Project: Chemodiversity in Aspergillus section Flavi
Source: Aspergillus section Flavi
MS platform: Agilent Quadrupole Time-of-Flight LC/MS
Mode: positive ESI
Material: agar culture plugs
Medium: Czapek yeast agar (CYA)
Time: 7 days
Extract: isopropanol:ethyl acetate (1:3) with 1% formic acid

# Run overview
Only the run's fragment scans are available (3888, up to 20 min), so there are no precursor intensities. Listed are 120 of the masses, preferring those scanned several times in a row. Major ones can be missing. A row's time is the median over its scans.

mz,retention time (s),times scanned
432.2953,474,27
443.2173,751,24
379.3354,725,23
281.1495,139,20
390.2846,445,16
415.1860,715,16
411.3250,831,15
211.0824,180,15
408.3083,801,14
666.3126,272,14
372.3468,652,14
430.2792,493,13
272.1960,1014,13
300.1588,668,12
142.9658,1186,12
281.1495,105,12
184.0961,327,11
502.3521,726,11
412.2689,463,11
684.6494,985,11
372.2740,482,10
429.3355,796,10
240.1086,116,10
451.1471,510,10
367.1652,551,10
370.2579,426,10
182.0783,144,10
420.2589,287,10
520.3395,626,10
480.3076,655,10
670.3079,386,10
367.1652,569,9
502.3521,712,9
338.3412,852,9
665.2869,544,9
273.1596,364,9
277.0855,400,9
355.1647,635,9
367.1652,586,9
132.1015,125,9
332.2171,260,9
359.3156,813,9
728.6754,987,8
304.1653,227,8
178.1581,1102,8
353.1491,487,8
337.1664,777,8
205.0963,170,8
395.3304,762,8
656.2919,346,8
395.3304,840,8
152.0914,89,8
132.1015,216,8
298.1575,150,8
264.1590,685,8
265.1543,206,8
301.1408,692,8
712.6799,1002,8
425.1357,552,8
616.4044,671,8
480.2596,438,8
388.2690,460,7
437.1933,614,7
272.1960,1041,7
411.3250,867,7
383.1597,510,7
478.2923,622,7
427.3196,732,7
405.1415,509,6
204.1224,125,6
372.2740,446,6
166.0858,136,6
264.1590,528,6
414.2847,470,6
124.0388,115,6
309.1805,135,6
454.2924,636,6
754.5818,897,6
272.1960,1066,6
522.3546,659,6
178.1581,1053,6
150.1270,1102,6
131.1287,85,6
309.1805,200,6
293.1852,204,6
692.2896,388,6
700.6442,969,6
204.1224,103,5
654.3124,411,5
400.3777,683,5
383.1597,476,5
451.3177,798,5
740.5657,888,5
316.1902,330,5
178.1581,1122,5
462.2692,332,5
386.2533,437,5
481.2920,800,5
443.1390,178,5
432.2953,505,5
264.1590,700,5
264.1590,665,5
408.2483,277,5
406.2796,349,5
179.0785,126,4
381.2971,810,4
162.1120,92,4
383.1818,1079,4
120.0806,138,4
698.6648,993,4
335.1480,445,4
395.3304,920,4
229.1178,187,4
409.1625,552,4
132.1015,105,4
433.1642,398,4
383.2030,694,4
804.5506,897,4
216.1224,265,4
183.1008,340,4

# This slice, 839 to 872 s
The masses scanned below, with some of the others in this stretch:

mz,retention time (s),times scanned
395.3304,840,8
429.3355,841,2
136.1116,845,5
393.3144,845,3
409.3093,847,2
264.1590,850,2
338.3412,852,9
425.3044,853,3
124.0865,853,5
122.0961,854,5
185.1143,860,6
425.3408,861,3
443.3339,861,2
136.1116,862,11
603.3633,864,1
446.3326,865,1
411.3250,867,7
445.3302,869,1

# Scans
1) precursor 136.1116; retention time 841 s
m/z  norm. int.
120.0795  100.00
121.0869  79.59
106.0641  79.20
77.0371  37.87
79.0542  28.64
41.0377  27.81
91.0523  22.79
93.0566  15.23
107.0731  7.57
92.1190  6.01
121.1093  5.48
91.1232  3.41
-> Ion formula C9H14N+; adduct and structure open. A better scan would help confirm this.
Peak formulas, by exact mass: 120.0795: C8H10N+ loss of CH4 | 106.0641: C7H8N+ loss of C2H6 | 93.0566: C6H7N+• | 79.0542: C6H7+ loss of C3H7N | 41.0377: C3H5+ loss of C6H9N

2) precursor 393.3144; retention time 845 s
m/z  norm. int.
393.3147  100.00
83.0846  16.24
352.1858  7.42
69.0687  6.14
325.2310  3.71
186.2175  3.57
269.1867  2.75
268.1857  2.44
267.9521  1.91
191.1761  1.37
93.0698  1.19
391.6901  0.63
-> Ion formula probably C28H41O+. Another ion of the same compound would help confirm this.
Peak formulas, by exact mass: 393.3147: precursor | 93.0698: C7H9+ | 83.0846: C6H11+ | 69.0687: C5H9+

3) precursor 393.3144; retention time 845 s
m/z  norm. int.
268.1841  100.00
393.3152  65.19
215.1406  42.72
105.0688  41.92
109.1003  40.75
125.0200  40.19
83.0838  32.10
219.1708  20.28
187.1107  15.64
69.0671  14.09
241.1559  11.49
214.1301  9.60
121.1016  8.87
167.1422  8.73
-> By mass alone: 121.1016 C9H13+, 109.1003 C8H13+. No confident formula. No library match.

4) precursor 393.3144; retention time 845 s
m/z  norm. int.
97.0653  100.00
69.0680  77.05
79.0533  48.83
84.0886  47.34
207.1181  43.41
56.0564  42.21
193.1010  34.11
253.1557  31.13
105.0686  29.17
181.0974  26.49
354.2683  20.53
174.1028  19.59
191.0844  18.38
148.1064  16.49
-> Ion formula probably C28H41O+. Another ion of the same compound would help confirm this.

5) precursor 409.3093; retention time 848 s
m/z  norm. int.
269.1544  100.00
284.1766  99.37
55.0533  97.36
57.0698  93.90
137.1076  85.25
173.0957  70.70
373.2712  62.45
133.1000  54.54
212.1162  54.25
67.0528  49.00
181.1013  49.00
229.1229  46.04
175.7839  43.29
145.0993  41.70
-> By mass alone: 137.1076 C8H13N2+, 57.0698 C4H9+, 55.0533 C4H7+. No confident formula. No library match.

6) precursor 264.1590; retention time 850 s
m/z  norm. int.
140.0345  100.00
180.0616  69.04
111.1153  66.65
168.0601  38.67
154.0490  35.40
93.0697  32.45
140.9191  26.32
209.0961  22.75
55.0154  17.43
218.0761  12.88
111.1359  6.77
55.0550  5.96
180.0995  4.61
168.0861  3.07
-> Ion C15H22NO3+, likely [M+H]+ of C15H21NO3; structure open. Much of the strong signal is not assigned to this ion.

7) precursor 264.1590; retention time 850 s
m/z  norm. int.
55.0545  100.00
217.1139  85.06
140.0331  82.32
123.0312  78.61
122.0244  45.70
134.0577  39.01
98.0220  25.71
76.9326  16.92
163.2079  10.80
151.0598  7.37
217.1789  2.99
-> Ion C15H22NO3+, likely [M+H]+ of C15H21NO3; structure open.
Peak formulas, by exact mass: 140.0331: C6H6NO3+ | 123.0312: C6H5NO2+• | 55.0545: C4H7+
Structure candidates for C15H21NO3 [M+H]+, most likely first: Pyridoxatin, C=CC1CC(C)CC(C)C1c1c(O)ccn(O)c1=O, p=0.29 | C=CC1CC(C)CC(C)C1c1c(O)n(O)ccc1=O, p=0.04 | none of these, p=0.67

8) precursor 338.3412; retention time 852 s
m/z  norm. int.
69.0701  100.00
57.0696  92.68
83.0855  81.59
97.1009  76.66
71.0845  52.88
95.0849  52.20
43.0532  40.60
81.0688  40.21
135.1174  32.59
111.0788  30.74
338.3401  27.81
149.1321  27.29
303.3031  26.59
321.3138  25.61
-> Ion C22H44NO+, likely [M+H]+ of C22H43NO; structure open. Class: Fatty Acyls.
Peak formulas, by exact mass: 338.3401: precursor | 321.3138: C22H41O+ loss of NH3 | 303.3031: C22H39+ loss of H2O + NH3 | 149.1321: C11H17+ | 135.1174: C10H15+ | 97.1009: C7H13+ | 95.0849: C7H11+ | 83.0855: C6H11+ | 81.0688: C6H9+ | 71.0845: C5H11+ | 69.0701: C5H9+ | 57.0696: C4H9+ | 43.0532: C3H7+

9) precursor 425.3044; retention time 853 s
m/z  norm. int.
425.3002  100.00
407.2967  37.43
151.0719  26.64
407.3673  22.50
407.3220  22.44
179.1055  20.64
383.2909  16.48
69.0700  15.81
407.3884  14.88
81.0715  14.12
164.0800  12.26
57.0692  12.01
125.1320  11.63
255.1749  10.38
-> By mass alone: 125.1320 C9H17+, 69.0700 C5H9+, 57.0692 C4H9+. No confident formula. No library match.

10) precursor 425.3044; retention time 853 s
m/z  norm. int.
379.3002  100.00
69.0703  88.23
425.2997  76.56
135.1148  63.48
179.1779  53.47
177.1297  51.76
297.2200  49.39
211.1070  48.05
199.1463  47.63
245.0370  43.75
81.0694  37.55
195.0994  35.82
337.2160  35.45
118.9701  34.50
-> By mass alone: 81.0694 C6H9+, 69.0703 C5H9+. No confident formula. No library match.

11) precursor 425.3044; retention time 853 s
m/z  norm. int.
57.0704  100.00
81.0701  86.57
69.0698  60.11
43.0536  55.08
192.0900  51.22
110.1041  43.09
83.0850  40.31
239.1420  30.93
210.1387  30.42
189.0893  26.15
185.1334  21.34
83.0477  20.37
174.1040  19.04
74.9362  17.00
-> Ion formula probably C28H41O3+.
Peak formulas, by exact mass: 239.1420: C17H19O+ | 210.1387: C16H18+• | 174.1040: C12H14O+• | 83.0850: C6H11+ | 81.0701: C6H9+ | 69.0698: C5H9+ | 57.0704: C4H9+ | 43.0536: C3H7+

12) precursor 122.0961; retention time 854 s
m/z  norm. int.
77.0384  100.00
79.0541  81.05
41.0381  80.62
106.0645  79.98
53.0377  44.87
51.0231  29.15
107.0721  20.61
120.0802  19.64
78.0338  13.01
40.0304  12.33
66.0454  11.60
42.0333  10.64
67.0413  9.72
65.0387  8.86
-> Ion C8H12N+, likely [M+H]+ of C8H11N; structure open. Class: Pyridines and derivatives.
Peak formulas, by exact mass: 107.0721: C7H9N+• | 106.0645: C7H8N+ loss of CH4 | 79.0541: C6H7+ loss of C2H5N | 78.0338: C5H4N+ loss of C3H8 | 77.0384: C6H5+ loss of C2H7N | 65.0387: C5H5+ loss of C3H7N | 53.0377: C4H5+ loss of C4H7N | 51.0231: C4H3+ loss of C4H9N | 42.0333: C2H4N+ loss of C6H8 | 41.0381: C3H5+ loss of C5H7N
Structure candidates for C8H11N [M+H]+, most likely first: 2,4,6-Trimethylpyridine, Cc1cc(C)nc(C)c1, p=0.28 | 2,3,6-trimethylpyridine, Cc1ccc(C)c(C)n1, p=0.06 | 2,3,5-Trimethylpyridine, Cc1cnc(C)c(C)c1, p=0.04 | none of these, p=0.62

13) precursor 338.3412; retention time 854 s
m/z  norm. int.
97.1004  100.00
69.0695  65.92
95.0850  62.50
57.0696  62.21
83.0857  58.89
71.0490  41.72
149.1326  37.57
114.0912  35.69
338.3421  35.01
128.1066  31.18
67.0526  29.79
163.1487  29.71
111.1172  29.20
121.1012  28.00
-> Ion C22H44NO+, likely [M+H]+ of C22H43NO; structure open. A better scan would help confirm this.
Peak formulas, by exact mass: 338.3421: precursor | 149.1326: C11H17+ | 128.1066: C7H14NO+ | 121.1012: C9H13+ | 114.0912: C6H12NO+ | 111.1172: C8H15+ | 97.1004: C7H13+ | 95.0850: C7H11+ | 83.0857: C6H11+ | 71.0490: C4H7O+ | 69.0695: C5H9+ | 57.0696: C4H9+

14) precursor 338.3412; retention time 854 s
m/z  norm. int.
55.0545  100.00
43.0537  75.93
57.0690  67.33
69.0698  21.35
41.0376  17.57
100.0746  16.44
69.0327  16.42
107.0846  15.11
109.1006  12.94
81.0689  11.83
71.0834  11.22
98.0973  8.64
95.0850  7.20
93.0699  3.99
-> Ion C22H44NO+, likely [M+H]+ of C22H43NO; structure open.
Peak formulas, by exact mass: 109.1006: C8H13+ | 107.0846: C8H11+ | 100.0746: C5H10NO+ | 95.0850: C7H11+ | 81.0689: C6H9+ | 69.0698: C5H9+ | 69.0327: C4H5O+ | 57.0690: C4H9+ | 55.0545: C4H7+ | 43.0537: C3H7+ | 41.0376: C3H5+

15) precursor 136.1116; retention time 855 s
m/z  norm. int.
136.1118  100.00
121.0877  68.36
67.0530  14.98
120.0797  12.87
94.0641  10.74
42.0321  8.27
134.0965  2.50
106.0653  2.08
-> Ion formula C9H14N+; adduct and structure open.
Peak formulas, by exact mass: 136.1118: precursor | 121.0877: C8H11N+• | 120.0797: C8H10N+ loss of CH4 | 94.0641: C6H8N+ loss of C3H6

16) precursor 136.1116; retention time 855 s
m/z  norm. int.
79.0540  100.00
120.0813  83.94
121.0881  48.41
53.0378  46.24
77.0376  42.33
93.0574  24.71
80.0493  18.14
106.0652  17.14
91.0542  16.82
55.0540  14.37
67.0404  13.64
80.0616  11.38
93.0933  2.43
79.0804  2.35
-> Ion formula C9H14N+; adduct and structure open.
Peak formulas, by exact mass: 121.0881: C8H11N+• | 120.0813: C8H10N+ loss of CH4 | 106.0652: C7H8N+ loss of C2H6 | 93.0574: C6H7N+• | 91.0542: C7H7+ loss of C2H7N | 80.0493: C5H6N+ loss of C4H8 | 79.0540: C6H7+ loss of C3H7N | 77.0376: C6H5+ loss of C3H9N | 55.0540: C4H7+ loss of C5H7N | 53.0378: C4H5+ loss of C5H9N

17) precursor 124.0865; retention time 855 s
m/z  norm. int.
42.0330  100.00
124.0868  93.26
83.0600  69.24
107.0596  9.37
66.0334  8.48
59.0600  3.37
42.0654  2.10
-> Ion formula C6H10N3+; adduct and structure open.
Peak formulas, by exact mass: 124.0868: precursor | 107.0596: C6H7N2+ loss of NH3 | 83.0600: C4H7N2+ loss of C2H3N | 66.0334: C4H4N+ loss of C2H6N2 | 42.0330: C2H4N+ loss of C4H6N2

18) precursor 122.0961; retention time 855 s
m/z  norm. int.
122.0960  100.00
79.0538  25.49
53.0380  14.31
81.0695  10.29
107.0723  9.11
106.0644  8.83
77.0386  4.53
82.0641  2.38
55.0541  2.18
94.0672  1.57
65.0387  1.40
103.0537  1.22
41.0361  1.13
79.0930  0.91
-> Ion formula C8H12N+; adduct and structure open. Class: Pyridines and derivatives.
Peak formulas, by exact mass: 122.0960: precursor | 107.0723: C7H9N+• | 106.0644: C7H8N+ loss of CH4 | 82.0641: C5H8N+ loss of C3H4 | 81.0695: C6H9+ loss of C2H3N | 79.0538: C6H7+ loss of C2H5N | 77.0386: C6H5+ loss of C2H7N | 65.0387: C5H5+ loss of C3H7N | 55.0541: C4H7+ loss of C4H5N | 53.0380: C4H5+ loss of C4H7N

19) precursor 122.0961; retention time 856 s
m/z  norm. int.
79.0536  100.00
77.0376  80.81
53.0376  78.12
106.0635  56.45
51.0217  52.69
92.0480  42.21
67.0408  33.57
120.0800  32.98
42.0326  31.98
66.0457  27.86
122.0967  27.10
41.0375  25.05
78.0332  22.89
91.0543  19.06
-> Ion formula C8H12N+; adduct and structure open. Class: Pyridines and derivatives.
Peak formulas, by exact mass: 122.0967: precursor | 91.0543: C7H7+ loss of CH5N | 79.0536: C6H7+ loss of C2H5N | 78.0332: C5H4N+ loss of C3H8 | 77.0376: C6H5+ loss of C2H7N | 53.0376: C4H5+ loss of C4H7N | 41.0375: C3H5+ loss of C5H7N

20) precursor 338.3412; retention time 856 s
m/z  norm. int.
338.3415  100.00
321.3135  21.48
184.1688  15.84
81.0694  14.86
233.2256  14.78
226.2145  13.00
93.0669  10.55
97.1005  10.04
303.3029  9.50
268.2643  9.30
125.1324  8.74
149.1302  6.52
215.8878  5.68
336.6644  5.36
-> Ion C22H44NO+, likely [M+H]+ of C22H43NO; structure open.
Peak formulas, by exact mass: 338.3415: precursor | 321.3135: C22H41O+ loss of NH3 | 303.3029: C22H39+ loss of H2O + NH3 | 184.1688: C11H22NO+ | 125.1324: C9H17+ | 97.1005: C7H13+ | 81.0694: C6H9+

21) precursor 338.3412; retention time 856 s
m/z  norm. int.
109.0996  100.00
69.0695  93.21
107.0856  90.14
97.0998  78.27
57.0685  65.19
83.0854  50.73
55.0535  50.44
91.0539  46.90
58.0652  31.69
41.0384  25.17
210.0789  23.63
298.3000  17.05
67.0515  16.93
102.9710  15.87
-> Ion formula C22H44NO+; adduct and structure open.
Peak formulas, by exact mass: 107.0856: C8H11+ | 91.0539: C7H7+ | 83.0854: C6H11+ | 69.0695: C5H9+ | 58.0652: C3H8N+ | 55.0535: C4H7+ | 41.0384: C3H5+

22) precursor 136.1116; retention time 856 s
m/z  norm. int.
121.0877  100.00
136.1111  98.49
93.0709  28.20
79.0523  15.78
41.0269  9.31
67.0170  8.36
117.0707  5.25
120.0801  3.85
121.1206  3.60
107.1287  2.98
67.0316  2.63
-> Ion formula C9H14N+; adduct and structure open. A better scan would help confirm this.
Peak formulas, by exact mass: 136.1111: precursor | 121.0877: C8H11N+•

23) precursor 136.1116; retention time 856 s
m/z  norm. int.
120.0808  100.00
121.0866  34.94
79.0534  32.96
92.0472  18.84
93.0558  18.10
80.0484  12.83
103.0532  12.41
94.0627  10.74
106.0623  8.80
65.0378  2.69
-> Ion formula C9H14N+; adduct and structure open. A better scan would help confirm this.
Peak formulas, by exact mass: 120.0808: C8H10N+ loss of CH4 | 80.0484: C5H6N+ loss of C4H8 | 79.0534: C6H7+ loss of C3H7N

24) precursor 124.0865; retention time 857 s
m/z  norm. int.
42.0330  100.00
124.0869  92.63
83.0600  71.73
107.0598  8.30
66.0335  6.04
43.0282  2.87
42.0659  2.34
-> Ion formula C6H10N3+; adduct and structure open.
Peak formulas, by exact mass: 124.0869: precursor | 107.0598: C6H7N2+ loss of NH3 | 83.0600: C4H7N2+ loss of C2H3N | 66.0335: C4H4N+ loss of C2H6N2 | 42.0330: C2H4N+ loss of C4H6N2

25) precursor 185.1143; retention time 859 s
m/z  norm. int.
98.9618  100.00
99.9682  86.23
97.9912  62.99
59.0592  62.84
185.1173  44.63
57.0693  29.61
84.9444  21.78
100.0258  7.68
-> Likely inorganic or metal-containing ion. A better scan would help confirm this.

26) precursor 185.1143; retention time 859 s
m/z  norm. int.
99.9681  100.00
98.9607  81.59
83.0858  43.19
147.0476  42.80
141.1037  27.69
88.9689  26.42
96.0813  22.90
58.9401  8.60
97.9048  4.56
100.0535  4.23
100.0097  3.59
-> Likely inorganic or metal-containing ion. A better scan would help confirm this.

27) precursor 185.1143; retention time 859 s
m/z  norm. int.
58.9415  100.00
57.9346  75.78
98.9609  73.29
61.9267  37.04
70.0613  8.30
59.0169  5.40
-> Likely inorganic or metal-containing ion.

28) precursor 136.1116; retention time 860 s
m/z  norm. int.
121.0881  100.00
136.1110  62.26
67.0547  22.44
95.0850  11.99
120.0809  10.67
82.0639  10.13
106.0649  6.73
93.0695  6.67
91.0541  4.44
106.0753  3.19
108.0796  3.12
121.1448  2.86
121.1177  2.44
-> Ion formula C9H14N+; adduct and structure open.
Peak formulas, by exact mass: 136.1110: precursor | 121.0881: C8H11N+• | 120.0809: C8H10N+ loss of CH4 | 106.0649: C7H8N+ loss of C2H6 | 95.0850: C7H11+ loss of C2H3N | 93.0695: C7H9+ loss of C2H5N | 91.0541: C7H7+ loss of C2H7N | 82.0639: C5H8N+ loss of C4H6 | 67.0547: C5H7+ loss of C4H7N

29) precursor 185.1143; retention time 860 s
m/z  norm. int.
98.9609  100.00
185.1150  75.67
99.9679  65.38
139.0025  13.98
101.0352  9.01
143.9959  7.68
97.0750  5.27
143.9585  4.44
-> Likely inorganic or metal-containing ion.

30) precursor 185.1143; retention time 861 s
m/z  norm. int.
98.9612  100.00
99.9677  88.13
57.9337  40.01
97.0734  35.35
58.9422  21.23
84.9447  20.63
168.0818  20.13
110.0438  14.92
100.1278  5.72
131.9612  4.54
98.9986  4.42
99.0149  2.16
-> Likely inorganic or metal-containing ion.

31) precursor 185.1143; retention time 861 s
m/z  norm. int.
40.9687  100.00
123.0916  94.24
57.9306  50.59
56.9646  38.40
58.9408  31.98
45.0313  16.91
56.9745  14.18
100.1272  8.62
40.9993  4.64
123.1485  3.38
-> Likely inorganic or metal-containing ion. A better scan would help confirm this.

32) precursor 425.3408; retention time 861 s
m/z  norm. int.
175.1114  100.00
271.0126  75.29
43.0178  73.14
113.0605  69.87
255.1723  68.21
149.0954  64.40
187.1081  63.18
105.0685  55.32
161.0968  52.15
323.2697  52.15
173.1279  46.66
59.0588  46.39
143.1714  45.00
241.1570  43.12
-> Ion formula probably C29H45O2+.

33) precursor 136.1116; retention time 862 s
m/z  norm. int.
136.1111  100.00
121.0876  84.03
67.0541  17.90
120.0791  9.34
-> Ion formula C9H14N+; adduct and structure open.
Peak formulas, by exact mass: 136.1111: precursor | 121.0876: C8H11N+• | 67.0541: C5H7+ loss of C4H7N

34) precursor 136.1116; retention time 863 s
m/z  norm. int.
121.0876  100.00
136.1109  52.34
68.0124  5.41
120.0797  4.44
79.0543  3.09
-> Ion formula C9H14N+; adduct and structure open.
Peak formulas, by exact mass: 136.1109: precursor | 121.0876: C8H11N+• | 120.0797: C8H10N+ loss of CH4

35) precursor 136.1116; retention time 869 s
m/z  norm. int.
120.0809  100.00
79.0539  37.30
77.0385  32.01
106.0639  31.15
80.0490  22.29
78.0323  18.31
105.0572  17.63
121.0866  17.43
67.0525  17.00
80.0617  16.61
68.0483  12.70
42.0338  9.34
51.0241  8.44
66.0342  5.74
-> Ion formula C9H14N+; adduct and structure open.
Peak formulas, by exact mass: 120.0809: C8H10N+ loss of CH4 | 106.0639: C7H8N+ loss of C2H6 | 80.0490: C5H6N+ loss of C4H8 | 79.0539: C6H7+ loss of C3H7N | 77.0385: C6H5+ loss of C3H9N | 68.0483: C4H6N+ loss of C5H8 | 66.0342: C4H4N+ loss of C5H10 | 42.0338: C2H4N+ loss of C7H10

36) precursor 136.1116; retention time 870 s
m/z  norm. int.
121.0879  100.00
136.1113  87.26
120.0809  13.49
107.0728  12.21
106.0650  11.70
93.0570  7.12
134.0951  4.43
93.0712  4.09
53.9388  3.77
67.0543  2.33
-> Ion formula C9H14N+; adduct and structure open.
Peak formulas, by exact mass: 136.1113: precursor | 121.0879: C8H11N+• | 120.0809: C8H10N+ loss of CH4 | 107.0728: C7H9N+• | 106.0650: C7H8N+ loss of C2H6

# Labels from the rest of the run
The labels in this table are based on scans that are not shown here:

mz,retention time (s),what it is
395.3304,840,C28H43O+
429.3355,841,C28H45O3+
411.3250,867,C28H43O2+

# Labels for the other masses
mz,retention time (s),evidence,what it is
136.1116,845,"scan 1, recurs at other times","probably C9H14N+ (perhaps background, or a peak's tail)"
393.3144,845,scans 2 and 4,tentatively C28H41O+
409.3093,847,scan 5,unlabelled
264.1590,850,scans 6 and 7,probably C15H21NO3 [M+H]+ (the spectrum may be mixed)
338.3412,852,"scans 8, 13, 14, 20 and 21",probably C22H43NO [M+H]+
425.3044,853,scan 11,tentatively C28H41O3+
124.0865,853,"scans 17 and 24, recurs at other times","C6H10N3+ (perhaps background, or a peak's tail)"
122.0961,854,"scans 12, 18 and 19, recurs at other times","probably C8H11N [M+H]+ (perhaps background, or a peak's tail)"
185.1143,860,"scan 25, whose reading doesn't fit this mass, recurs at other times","unlabelled (perhaps background, or a peak's tail)"
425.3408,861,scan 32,tentatively C29H45O2+
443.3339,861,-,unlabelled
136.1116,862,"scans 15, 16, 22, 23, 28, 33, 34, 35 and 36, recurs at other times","C9H14N+ (perhaps background, or a peak's tail)"
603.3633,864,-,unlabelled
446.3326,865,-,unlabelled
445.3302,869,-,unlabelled